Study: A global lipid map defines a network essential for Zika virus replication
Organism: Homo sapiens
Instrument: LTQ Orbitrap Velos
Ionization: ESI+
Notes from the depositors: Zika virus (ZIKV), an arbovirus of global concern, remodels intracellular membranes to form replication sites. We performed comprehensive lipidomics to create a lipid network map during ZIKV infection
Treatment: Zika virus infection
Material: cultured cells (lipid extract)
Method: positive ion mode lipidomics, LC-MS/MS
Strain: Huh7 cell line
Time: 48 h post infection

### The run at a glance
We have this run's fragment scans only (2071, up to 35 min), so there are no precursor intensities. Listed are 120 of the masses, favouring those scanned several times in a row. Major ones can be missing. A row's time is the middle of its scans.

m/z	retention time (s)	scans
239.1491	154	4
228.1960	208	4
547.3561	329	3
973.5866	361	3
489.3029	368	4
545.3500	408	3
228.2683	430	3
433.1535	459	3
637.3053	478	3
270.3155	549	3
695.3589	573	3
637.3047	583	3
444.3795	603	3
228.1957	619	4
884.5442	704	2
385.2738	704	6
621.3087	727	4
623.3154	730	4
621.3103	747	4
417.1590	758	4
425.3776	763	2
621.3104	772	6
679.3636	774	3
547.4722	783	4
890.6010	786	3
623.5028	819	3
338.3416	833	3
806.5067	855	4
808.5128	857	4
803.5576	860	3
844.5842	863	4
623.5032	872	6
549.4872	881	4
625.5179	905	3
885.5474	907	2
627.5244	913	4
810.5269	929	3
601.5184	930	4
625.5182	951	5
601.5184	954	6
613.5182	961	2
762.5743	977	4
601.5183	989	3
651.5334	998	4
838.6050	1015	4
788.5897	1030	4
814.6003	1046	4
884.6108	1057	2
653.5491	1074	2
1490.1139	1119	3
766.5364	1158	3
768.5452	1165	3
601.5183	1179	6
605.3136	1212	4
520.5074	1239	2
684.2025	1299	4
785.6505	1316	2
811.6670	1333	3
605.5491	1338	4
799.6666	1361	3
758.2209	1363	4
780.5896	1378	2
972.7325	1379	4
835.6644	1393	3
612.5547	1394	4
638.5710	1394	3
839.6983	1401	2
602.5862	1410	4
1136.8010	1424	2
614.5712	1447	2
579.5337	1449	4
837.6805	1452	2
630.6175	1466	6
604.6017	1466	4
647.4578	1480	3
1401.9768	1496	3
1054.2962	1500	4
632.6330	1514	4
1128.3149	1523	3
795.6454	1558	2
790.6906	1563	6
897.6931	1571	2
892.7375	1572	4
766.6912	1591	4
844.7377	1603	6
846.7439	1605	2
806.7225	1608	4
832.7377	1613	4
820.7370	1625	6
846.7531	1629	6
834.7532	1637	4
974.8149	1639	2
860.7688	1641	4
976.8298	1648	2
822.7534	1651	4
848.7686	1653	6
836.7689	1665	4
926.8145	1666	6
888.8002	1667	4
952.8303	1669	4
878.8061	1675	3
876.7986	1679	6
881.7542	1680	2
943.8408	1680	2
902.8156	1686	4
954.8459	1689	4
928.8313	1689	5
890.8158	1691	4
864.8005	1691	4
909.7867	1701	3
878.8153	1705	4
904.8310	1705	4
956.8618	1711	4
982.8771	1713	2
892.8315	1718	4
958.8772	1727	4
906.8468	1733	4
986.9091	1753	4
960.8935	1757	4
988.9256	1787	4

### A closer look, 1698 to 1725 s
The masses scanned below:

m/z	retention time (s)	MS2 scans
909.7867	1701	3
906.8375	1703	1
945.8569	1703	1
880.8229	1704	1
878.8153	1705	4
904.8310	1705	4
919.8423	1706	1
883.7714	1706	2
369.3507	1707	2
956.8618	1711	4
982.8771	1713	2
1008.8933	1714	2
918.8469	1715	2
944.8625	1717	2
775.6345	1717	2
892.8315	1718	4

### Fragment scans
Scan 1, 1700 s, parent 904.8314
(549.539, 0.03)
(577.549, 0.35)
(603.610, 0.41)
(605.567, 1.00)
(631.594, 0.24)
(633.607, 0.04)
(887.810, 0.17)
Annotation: Best ion formula, uncertain: C57H110NO6+. A better scan would help confirm this.

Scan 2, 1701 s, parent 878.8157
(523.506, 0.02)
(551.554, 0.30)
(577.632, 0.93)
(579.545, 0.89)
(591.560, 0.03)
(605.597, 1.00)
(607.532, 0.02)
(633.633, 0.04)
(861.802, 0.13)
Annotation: Best ion formula, uncertain: C55H108NO6+.

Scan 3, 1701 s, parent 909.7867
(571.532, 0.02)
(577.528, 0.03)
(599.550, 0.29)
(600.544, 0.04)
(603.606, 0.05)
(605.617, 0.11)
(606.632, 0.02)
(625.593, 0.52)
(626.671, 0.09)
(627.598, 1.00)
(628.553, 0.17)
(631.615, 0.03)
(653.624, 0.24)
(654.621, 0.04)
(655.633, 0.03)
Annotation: Ion formula C57H106NaO6+; adduct and structure open. A better scan would help confirm this.

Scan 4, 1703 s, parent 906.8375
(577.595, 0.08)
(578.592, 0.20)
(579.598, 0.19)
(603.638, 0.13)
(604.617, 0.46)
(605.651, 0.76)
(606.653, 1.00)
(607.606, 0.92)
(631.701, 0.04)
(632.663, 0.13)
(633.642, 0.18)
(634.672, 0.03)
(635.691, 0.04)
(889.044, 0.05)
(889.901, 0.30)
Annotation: Ion formula C57H110NO6+; adduct and structure open. The selected precursor is its M+2 isotope peak.

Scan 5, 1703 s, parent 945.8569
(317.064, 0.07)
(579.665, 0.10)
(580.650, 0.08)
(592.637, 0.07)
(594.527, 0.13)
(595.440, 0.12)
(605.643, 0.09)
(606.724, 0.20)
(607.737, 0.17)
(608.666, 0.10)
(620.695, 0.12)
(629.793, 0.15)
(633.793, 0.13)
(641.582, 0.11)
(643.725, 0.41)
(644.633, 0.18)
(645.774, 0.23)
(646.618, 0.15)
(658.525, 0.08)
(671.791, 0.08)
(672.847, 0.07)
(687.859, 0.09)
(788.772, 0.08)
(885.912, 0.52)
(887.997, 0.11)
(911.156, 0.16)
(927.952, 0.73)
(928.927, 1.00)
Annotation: Ion formula C59H113N2O6+; adduct and structure open. Another ion of the same compound would help confirm this.

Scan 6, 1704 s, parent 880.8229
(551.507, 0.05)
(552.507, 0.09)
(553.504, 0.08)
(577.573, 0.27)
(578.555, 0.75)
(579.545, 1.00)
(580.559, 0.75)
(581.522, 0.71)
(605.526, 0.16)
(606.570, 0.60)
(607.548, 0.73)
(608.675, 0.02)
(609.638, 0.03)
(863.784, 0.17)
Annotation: Ion formula C55H108NO6+; adduct and structure open. The selected precursor is its M+2 isotope peak.

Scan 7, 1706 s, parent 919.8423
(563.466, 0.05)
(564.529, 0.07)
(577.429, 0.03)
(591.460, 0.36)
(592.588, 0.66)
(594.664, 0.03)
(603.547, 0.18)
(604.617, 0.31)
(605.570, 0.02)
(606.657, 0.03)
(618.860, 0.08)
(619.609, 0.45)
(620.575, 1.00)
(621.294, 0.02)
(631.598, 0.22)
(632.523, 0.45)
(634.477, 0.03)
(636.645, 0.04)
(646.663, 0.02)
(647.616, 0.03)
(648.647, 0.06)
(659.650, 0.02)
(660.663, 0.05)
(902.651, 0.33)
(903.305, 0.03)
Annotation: Ion formula C57H111N2O6+; adduct and structure open. Another ion of the same compound would help confirm this.

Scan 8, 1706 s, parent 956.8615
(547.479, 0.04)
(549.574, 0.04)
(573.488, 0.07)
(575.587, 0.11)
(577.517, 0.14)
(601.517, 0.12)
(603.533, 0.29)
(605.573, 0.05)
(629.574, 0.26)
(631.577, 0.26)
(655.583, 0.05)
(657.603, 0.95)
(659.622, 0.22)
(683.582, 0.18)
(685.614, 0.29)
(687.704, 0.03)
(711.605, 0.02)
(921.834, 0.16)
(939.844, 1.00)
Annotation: Best ion formula, uncertain: C61H114NO6+. A better scan would help confirm this.

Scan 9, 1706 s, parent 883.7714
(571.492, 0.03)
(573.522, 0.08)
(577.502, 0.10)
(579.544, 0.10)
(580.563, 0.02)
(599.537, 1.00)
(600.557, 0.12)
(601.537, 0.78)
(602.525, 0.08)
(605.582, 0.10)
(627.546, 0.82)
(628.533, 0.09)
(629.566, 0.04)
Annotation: Ion formula C55H104NaO6+; adduct and structure open. A better scan would help confirm this.

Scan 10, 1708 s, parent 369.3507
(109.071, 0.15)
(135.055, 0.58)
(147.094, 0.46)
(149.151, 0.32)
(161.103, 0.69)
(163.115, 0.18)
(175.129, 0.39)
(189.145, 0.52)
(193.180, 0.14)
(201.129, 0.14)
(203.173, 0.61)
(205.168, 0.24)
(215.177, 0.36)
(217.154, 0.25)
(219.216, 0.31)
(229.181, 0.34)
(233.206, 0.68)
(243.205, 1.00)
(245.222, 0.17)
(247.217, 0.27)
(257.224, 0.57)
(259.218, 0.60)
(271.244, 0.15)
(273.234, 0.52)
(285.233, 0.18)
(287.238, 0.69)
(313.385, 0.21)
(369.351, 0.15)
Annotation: Ion formula C27H45+; adduct and structure open. A better scan would help confirm this. Some main peaks are unassigned, so the spectrum may be mixed.

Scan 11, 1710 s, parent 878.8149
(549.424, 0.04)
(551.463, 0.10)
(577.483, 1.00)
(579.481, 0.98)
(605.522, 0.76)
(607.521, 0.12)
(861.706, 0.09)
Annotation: Best ion formula, uncertain: C55H108NO6+. Some main peaks are unassigned, so the spectrum may be mixed.

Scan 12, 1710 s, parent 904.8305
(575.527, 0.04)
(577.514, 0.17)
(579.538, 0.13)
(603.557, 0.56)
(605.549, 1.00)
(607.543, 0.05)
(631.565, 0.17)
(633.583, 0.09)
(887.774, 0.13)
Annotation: Ion C57H110NO6+, likely [M+NH4]+ of C57H106O6; structure open. Likely class: Glycerolipids.

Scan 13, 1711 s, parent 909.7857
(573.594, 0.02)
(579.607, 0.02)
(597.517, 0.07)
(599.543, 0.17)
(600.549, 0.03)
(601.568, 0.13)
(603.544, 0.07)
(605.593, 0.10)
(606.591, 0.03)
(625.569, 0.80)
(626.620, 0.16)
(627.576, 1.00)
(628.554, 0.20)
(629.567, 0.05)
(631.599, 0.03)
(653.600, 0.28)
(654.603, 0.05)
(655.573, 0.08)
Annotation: Appears at about the same time as scan 12, and the two masses fit one molecule, C57H106O6, as [M+NH4]+ there and [M+Na]+ here. So this ion is probably C57H106NaO6+.

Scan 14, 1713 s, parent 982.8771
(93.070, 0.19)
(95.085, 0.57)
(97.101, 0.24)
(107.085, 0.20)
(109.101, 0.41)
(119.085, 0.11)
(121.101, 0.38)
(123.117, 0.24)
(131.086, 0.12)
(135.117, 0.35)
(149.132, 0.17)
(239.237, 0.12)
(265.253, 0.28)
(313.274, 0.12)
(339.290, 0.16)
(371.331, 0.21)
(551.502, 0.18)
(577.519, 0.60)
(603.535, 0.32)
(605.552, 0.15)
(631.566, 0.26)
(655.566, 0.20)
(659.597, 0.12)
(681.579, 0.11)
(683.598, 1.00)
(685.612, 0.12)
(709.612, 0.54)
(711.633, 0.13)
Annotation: Level 3: TG 60:5 | C63H112O6 | [M+NH4]+. Sum composition; the individual chains are not resolved.

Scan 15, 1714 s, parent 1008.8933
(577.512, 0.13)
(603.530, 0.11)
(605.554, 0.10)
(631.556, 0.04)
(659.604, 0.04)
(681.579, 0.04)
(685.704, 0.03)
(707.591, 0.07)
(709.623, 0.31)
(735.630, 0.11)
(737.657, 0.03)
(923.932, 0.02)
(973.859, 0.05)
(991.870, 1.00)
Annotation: Losses from the precursor: NH3 to 991.870. Best ion formula, uncertain: C65H118NO6+. A better scan would help confirm this.

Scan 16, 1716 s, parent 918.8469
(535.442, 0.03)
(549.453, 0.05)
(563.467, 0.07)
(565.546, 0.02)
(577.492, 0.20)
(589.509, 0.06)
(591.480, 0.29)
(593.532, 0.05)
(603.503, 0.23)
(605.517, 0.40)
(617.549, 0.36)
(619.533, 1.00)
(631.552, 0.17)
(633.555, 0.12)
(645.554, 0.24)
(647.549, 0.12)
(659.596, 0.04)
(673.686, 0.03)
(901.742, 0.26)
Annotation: Ion formula C58H112NO6+; adduct and structure open.

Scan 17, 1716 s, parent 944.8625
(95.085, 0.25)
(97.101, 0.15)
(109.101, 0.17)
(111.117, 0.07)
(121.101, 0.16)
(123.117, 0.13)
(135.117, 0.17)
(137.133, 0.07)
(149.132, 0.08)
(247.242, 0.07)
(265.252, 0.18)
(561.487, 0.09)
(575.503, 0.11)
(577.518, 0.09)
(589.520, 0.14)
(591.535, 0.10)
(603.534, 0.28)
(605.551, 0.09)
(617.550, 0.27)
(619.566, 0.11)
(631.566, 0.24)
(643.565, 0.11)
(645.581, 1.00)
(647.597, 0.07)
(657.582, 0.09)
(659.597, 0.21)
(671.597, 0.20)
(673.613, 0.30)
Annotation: [M+NH4]+ of TG 57:3, C60H110O6 (rule-based lipid annotation).

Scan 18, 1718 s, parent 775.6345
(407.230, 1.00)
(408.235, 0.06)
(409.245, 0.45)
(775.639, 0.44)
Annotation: Best ion formula, uncertain: C53H84NaO2+. Another ion of the same compound would help confirm this. Some main peaks are unassigned, so the spectrum may be mixed.

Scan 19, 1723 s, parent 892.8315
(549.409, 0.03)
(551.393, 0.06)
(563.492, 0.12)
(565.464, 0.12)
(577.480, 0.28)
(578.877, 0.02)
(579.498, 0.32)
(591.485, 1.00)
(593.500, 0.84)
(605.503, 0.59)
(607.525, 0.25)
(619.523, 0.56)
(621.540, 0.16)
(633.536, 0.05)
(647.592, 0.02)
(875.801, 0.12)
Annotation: Best ion formula, uncertain: C56H110NO6+. Some main peaks are unassigned, so the spectrum may be mixed.

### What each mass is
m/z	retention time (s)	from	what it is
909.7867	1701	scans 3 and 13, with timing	probably [M+Na]+ of the molecule that gives 904.8310 (C57H106O6)
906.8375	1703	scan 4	perhaps an isotope peak of C57H110NO6+
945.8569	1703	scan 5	probably C59H113N2O6+
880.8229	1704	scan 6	perhaps an isotope peak of C55H108NO6+
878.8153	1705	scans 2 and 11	tentatively C55H108NO6+
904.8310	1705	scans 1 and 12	probably C57H106O6 [M+NH4]+
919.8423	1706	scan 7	probably C57H111N2O6+
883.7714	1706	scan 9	probably C55H104NaO6+
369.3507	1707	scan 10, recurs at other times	probably C27H45+ (the spectrum may be mixed) (perhaps background, or a peak's tail)
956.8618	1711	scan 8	tentatively C61H114NO6+
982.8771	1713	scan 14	TG 60:5, C63H112O6 [M+NH4]+
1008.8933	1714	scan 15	tentatively C65H118NO6+
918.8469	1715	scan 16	probably C58H112NO6+
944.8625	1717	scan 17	TG 57:3, C60H110O6 [M+NH4]+
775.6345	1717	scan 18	tentatively C53H84NaO2+ (the spectrum may be mixed)
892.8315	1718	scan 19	tentatively C56H110NO6+ (the spectrum may be mixed)

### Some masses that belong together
- At 1705 s, 2 masses probably come from one molecule, C57H106O6: 904.8310 [M+NH4]+ and 909.7867 [M+Na]+.